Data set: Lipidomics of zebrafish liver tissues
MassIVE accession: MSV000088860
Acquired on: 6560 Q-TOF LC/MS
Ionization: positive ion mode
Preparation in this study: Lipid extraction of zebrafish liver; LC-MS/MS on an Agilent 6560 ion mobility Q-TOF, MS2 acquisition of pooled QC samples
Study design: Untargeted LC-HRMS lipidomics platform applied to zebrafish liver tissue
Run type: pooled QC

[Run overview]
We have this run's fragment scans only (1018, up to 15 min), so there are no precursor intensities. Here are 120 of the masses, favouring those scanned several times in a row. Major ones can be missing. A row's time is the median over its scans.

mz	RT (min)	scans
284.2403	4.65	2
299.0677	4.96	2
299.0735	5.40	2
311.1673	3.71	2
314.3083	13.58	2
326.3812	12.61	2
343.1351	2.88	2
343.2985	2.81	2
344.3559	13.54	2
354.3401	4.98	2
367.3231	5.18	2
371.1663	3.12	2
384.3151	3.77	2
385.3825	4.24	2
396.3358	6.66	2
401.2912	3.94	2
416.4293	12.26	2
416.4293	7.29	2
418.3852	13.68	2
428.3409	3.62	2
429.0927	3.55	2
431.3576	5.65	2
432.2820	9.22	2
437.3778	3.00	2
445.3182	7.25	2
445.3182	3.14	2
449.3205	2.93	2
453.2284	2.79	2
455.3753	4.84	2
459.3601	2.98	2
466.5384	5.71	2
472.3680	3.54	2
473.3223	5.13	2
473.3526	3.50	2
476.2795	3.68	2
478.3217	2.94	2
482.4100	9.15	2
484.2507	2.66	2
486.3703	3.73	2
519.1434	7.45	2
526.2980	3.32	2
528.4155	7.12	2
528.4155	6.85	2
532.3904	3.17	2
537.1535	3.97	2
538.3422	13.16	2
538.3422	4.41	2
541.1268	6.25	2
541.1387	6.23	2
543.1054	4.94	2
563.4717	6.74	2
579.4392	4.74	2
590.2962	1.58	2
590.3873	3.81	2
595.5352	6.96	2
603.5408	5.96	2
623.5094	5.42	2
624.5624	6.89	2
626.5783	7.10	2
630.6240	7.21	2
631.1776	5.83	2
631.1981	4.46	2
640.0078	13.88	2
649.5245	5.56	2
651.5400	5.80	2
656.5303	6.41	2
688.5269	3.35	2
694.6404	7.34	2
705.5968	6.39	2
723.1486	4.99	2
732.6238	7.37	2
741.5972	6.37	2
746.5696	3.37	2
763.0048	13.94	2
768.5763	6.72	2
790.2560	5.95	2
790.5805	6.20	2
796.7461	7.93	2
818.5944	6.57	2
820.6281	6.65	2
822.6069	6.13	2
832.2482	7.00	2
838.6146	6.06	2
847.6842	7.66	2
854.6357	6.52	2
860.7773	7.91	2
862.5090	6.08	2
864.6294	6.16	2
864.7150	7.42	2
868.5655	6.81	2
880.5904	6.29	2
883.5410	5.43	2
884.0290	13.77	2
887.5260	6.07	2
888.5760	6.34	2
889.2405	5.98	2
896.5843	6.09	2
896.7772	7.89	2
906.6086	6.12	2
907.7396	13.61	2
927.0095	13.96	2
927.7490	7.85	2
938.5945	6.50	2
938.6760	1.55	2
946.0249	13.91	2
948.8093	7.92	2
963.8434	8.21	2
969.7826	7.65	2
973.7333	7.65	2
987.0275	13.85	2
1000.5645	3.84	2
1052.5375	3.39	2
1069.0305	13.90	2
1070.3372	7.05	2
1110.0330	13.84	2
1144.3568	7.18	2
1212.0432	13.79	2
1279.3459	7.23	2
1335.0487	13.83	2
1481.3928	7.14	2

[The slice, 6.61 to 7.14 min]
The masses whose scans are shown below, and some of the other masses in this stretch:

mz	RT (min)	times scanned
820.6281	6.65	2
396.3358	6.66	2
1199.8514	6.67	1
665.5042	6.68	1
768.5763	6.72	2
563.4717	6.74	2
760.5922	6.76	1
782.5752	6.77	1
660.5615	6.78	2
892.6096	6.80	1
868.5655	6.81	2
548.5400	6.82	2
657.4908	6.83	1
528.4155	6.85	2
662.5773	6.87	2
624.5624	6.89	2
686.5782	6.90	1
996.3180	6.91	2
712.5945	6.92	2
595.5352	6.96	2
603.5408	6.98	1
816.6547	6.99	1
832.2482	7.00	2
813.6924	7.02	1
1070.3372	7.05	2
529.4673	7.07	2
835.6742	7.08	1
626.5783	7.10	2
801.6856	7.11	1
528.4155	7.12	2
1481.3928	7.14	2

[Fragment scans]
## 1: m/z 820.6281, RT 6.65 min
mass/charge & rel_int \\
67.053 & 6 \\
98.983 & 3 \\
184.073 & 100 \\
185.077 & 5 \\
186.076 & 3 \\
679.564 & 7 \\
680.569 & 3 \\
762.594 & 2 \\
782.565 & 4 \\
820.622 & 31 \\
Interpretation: Peaks explained: 184.073 C5H15NO4P+, 67.053 C5H7+. Lipid: PC O-40:6 (C48H86NO7P, [M+H]+).

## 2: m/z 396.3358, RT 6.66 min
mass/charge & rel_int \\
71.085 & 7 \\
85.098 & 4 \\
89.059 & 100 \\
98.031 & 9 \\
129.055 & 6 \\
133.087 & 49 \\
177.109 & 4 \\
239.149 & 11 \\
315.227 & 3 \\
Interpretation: Assigned product ions: 239.149 C10H23O6+, 133.087 C6H13O3+, 129.055 C6H9O3+, 89.059 C4H9O2+, 71.085 C5H11+. Ion C20H46NO6+, likely [M+NH4]+ of C20H42O6; structure open. Likely class: Organooxygen compounds.
Ranked candidates for C20H42O6 [M+NH4]+: 2-[2-[2-[2-(2-decoxyethoxy)ethoxy]ethoxy]ethoxy]ethanol, CCCCCCCCCCOCCOCCOCCOCCOCCO (14%); CCCCCCCCC(C)OCCOCCOCCOCCOCCO (13%); CCCCCCC(C)CCOCCOCCOCCOCCOCCO (4%); CCCCCCCC(CC)OCCOCCOCCOCCOCCO (3%); something else (66%)

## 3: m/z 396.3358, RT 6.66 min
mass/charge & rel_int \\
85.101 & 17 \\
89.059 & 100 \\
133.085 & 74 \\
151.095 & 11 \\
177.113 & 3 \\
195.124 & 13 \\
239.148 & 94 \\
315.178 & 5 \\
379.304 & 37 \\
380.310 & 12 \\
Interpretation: Peaks explained: 239.148 C10H23O6+, 89.059 C4H9O2+. Tentatively 2-[2-[2-[2-(2-decoxyethoxy)ethoxy]ethoxy]ethoxy]ethanol, CCCCCCCCCCOCCOCCOCCOCCOCCO or a related isomer (C20H42O6, [M+NH4]+). Likely class: Organooxygen compounds.
Ranked candidates for C20H42O6 [M+NH4]+: 2-[2-[2-[2-(2-decoxyethoxy)ethoxy]ethoxy]ethoxy]ethanol, CCCCCCCCCCOCCOCCOCCOCCOCCO (34%); CCCCC(C)CCCCOCCOCCOCCOCCOCCO (6%); CCCCCC(CCC)COCCOCCOCCOCCOCCO (4%); something else (56%)

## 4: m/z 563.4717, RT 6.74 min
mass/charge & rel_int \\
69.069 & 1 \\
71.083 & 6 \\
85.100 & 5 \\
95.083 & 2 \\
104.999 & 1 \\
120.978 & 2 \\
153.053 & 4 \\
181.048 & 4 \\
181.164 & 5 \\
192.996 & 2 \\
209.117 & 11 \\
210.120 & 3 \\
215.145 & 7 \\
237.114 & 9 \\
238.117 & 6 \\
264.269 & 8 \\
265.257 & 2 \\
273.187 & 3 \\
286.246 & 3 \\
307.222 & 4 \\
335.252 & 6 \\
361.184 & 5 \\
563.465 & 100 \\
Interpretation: Tentative composition C33H64NaO5+. Another ion of the same compound would help confirm this.

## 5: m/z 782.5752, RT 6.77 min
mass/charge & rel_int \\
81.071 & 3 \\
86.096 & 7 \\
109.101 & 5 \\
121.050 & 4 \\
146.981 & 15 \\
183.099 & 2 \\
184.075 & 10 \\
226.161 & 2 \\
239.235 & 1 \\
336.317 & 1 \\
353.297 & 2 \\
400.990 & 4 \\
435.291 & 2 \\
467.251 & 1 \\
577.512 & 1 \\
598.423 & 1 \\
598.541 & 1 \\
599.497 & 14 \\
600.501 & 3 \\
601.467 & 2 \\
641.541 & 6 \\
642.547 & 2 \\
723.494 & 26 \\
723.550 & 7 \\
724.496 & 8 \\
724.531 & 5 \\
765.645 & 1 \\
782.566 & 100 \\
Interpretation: Assigned ions: 723.494 C39H73NaO8P+, 184.075 C12H10NO+, 146.981 C2H5NaO4P+, 121.050 C4H9O4+, 109.101 C8H13+, 86.096 C5H12N+. Likely the lipid PC 34:1 (C42H82NO8P, [M+Na]+).

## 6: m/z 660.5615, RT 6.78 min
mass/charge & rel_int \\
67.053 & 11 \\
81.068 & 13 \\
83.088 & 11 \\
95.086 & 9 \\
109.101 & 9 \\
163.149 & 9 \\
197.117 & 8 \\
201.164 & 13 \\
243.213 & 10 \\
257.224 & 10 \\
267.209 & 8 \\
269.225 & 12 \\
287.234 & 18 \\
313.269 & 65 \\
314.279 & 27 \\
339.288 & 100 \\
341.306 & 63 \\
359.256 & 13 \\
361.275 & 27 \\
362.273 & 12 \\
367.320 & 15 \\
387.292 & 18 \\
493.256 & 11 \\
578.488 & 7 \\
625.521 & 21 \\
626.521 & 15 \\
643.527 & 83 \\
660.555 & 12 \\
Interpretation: Peaks explained: 643.527 C41H71O5+, 625.521 C41H69O4+, 341.306 C21H41O3+, 339.288 C21H39O3+. Ion formula C41H74NO5+; adduct and structure open. Likely class: Glycerolipids.

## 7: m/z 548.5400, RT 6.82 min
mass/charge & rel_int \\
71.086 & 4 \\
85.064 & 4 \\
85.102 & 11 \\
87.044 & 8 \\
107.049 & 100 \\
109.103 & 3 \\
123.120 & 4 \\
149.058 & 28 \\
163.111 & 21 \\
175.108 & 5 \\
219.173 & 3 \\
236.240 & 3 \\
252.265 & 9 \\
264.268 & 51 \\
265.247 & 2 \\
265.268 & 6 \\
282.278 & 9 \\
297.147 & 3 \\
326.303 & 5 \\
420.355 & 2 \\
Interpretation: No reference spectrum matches. Formula: undetermined. Low-mass fragments fit 87.044 C4H7O2+, 85.102 C6H13+.

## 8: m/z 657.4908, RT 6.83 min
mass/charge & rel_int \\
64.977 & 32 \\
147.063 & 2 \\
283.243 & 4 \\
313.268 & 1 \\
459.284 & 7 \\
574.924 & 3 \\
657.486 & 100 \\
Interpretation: Tentative composition C39H70KO5+. Another ion of the same compound would help confirm this.

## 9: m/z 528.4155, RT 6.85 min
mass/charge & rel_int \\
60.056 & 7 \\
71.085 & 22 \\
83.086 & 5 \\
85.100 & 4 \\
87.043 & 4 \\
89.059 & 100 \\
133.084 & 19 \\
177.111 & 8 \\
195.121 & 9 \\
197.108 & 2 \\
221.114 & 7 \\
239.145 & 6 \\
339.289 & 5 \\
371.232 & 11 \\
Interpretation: Fragment formulas: 89.059 C4H9O2+, 71.085 C5H11+. Tentatively CCCCCCCCCCOCCOCCOCCOCCOCCOCCOCCOCCO or a related isomer (C26H54O9, [M+NH4]+). Likely class: Organooxygen compounds.

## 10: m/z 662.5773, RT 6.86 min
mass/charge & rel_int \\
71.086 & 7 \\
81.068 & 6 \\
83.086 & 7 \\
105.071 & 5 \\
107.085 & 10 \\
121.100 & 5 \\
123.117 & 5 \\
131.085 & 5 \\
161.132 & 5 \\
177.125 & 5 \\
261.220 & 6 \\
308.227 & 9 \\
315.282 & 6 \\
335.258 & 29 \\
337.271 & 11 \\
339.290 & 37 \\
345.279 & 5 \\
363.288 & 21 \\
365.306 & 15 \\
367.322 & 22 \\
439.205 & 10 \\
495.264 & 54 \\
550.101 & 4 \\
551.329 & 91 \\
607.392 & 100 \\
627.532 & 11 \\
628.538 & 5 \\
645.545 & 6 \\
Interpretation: Assigned product ions: 367.322 C23H43O3+, 339.290 C21H39O3+, 335.258 C21H35O3+. Lipid: DG 38:4 (C41H72O5, [M+NH4]+).

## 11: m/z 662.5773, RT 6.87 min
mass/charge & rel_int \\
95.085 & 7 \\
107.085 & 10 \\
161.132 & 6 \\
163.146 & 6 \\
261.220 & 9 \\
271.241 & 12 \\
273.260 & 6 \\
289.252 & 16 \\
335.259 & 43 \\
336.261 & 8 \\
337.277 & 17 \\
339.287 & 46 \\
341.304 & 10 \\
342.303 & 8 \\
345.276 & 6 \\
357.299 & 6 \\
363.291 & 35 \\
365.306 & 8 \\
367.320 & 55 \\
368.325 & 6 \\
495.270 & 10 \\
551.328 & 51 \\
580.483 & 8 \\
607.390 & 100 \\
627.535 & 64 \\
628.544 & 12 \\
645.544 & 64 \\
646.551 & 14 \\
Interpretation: Fragment formulas: 645.544 C41H73O5+, 627.535 C41H71O4+, 367.320 C23H43O3+, 339.287 C21H39O3+, 335.259 C21H35O3+, 289.252 C20H33O+. Ion formula C41H76NO5+; adduct and structure open. Likely class: Glycerolipids.

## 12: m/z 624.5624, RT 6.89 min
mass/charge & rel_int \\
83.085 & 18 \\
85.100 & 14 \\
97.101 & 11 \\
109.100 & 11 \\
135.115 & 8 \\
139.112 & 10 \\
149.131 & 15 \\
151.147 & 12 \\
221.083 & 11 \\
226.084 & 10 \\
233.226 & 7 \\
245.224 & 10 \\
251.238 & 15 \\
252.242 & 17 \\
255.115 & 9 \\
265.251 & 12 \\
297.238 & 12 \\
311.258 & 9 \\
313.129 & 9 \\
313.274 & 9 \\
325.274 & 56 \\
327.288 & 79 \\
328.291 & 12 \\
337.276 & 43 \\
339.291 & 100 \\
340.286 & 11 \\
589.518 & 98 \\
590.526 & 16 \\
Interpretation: Peaks explained: 589.518 C38H69O4+, 327.288 C20H39O3+, 325.274 C20H37O3+. Ion formula C38H74NO5+; adduct and structure open. Likely class: Glycerolipids.

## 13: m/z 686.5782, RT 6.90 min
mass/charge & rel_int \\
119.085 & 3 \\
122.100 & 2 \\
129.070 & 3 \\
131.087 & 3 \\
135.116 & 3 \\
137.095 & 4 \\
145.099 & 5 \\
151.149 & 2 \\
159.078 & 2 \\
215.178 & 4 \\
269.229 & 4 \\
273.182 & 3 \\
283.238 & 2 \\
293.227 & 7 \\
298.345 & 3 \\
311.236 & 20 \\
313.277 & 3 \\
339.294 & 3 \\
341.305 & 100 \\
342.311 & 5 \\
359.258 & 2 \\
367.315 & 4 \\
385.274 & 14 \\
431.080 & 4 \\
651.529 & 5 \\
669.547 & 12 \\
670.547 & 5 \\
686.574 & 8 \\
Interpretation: Assigned ions: 385.274 C25H37O3+, 341.305 C21H41O3+, 311.236 C22H31O+. DG 18:0_22:6, C43H72O5, [M+NH4]+; diacylglycerol by its class-specific fragments.

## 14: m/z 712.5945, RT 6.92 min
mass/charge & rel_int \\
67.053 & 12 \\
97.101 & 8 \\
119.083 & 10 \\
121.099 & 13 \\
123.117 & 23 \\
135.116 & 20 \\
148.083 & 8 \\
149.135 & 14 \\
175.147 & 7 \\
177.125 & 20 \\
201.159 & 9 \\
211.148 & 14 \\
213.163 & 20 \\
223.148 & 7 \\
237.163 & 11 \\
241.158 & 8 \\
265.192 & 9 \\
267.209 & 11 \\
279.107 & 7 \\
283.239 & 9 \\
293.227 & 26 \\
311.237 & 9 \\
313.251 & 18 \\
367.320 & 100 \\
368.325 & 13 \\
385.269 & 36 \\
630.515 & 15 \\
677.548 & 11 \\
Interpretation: Peaks explained: 367.320 C23H43O3+, 313.251 C22H33O+, 293.227 C22H29+, 213.163 C16H21+, 211.148 C16H19+, 123.117 C9H15+. Ion C45H78NO5+, likely [M+NH4]+ of C45H74O5; structure open. Likely class: Glycerolipids.

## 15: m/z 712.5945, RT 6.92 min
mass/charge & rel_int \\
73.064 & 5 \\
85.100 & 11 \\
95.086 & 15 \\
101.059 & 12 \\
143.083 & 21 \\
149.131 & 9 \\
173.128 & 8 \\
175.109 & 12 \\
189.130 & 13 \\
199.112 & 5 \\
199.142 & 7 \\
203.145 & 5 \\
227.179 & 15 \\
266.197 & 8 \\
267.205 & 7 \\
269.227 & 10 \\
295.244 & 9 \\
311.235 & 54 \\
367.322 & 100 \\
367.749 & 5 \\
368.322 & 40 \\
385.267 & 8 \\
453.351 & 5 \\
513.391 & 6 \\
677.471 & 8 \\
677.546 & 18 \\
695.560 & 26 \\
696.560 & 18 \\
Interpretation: Fragment formulas: 695.560 C45H75O5+, 677.546 C45H73O4+, 367.322 C23H43O3+, 311.235 C22H31O+. Tentative composition C45H78NO5+.

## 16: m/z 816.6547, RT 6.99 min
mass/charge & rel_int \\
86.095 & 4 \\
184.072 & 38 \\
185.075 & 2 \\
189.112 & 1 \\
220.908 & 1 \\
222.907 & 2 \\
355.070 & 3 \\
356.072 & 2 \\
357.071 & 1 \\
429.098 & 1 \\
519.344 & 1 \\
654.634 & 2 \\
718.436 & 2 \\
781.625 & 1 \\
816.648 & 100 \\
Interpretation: phosphatidylcholine; PC 38:1; C46H90NO8P; [M+H]+.

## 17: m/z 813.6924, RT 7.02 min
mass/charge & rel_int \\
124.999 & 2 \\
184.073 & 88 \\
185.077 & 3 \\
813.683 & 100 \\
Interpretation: Level 3: SM 42:2;O2 | C47H93N2O6P | [M+H]+.

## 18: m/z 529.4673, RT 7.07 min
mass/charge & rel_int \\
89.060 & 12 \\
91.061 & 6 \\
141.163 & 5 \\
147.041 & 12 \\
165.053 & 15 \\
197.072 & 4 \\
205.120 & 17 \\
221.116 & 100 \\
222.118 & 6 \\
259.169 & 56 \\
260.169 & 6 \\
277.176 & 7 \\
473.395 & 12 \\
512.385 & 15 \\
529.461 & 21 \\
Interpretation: Peaks explained: 259.169 C17H23O2+, 221.116 C13H17O3+. Tentatively CCCCCCCCCCCCCCCCCCOC(=O)C=Cc1cc(C(C)(C)C)c(O)c(C(C)(C)C)c1 or a related isomer (C35H60O3, [M+H]+).

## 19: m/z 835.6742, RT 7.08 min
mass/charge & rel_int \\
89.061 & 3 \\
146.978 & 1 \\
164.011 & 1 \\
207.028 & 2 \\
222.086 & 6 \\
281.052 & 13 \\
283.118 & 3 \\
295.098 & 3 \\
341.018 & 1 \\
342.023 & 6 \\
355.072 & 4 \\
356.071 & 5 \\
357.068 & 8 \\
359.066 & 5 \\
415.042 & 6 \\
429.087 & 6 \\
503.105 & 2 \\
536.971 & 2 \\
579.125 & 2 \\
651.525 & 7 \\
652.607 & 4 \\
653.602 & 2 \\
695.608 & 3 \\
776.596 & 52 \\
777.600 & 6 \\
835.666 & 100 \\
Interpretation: Elutes with scan 17, and the two masses fit one molecule, C47H93N2O6P, as [M+H]+ there and [M+Na]+ here. That would make the ion C47H93N2NaO6P+.

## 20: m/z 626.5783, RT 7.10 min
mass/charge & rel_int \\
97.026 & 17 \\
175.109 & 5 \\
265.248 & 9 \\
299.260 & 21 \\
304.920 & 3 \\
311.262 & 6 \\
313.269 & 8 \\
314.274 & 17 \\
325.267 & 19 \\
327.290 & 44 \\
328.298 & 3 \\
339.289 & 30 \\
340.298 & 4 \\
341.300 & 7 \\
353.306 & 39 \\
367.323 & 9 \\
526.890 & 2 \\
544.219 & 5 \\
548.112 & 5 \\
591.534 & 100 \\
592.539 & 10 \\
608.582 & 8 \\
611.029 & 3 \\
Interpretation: Peaks explained: 591.534 C38H71O4+, 327.290 C20H39O3+. Ion formula C38H76NO5+; adduct and structure open. Likely class: Glycerolipids.

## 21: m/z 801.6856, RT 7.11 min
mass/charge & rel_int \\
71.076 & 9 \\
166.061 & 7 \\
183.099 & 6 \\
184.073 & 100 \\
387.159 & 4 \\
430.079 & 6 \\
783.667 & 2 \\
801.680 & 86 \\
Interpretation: Tentatively the lipid SM 41:1;O2 (C46H93N2O6P, [M+H]+).

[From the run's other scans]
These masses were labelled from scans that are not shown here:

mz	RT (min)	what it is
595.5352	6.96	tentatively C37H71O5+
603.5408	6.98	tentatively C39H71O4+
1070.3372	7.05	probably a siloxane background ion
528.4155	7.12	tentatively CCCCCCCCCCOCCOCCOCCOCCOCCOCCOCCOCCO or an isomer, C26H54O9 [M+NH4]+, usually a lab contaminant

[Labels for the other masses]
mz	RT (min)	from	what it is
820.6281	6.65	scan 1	PC O-40:6, C48H86NO7P [M+H]+
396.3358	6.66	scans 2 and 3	tentatively 2-[2-[2-[2-(2-decoxyethoxy)ethoxy]ethoxy]ethoxy]ethanol or an isomer, C20H42O6 [M+NH4]+, usually a lab contaminant
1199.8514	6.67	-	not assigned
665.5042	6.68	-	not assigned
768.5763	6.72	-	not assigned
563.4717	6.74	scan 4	tentatively C33H64NaO5+
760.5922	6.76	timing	probably [M+H]+ of the molecule that gives 782.5752 (likely PC 34:1)
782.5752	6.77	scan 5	likely PC 34:1, C42H82NO8P [M+Na]+
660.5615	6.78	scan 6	C41H74NO5+
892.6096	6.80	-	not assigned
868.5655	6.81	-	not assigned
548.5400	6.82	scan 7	not assigned
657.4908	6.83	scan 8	tentatively C39H70KO5+
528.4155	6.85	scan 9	tentatively CCCCCCCCCCOCCOCCOCCOCCOCCOCCOCCOCCO or an isomer, C26H54O9 [M+NH4]+, usually a lab contaminant
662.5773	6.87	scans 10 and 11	DG 38:4, C41H72O5 [M+NH4]+
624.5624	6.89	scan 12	C38H74NO5+
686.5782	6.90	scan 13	DG 18:0_22:6, C43H72O5 [M+NH4]+
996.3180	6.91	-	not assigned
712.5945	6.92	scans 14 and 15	probably C45H74O5 [M+NH4]+
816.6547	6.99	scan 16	PC 38:1, C46H90NO8P [M+H]+
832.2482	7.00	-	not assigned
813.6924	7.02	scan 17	SM 42:2;O2, C47H93N2O6P [M+H]+
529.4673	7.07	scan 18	tentatively CCCCCCCCCCCCCCCCCCOC(=O)C=Cc1cc(C(C)(C)C)c(O)c(C(C)(C)C)c1 or an isomer, C35H60O3 [M+H]+, usually a lab contaminant
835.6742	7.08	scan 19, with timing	probably [M+Na]+ of the molecule that gives 813.6924 (SM 42:2;O2)
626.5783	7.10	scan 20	C38H76NO5+
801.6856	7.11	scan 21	tentatively SM 41:1;O2, C46H93N2O6P [M+H]+
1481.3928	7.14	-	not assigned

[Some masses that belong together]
- At 6.77 min, 2 masses probably come from one molecule, likely PC 34:1 (C42H82NO8P): 782.5752 [M+Na]+ and 760.5922 [M+H]+.
- At 7.02 min, 2 masses probably come from one molecule, SM 42:2;O2 (C47H93N2O6P): 813.6924 [M+H]+ and 835.6742 [M+Na]+.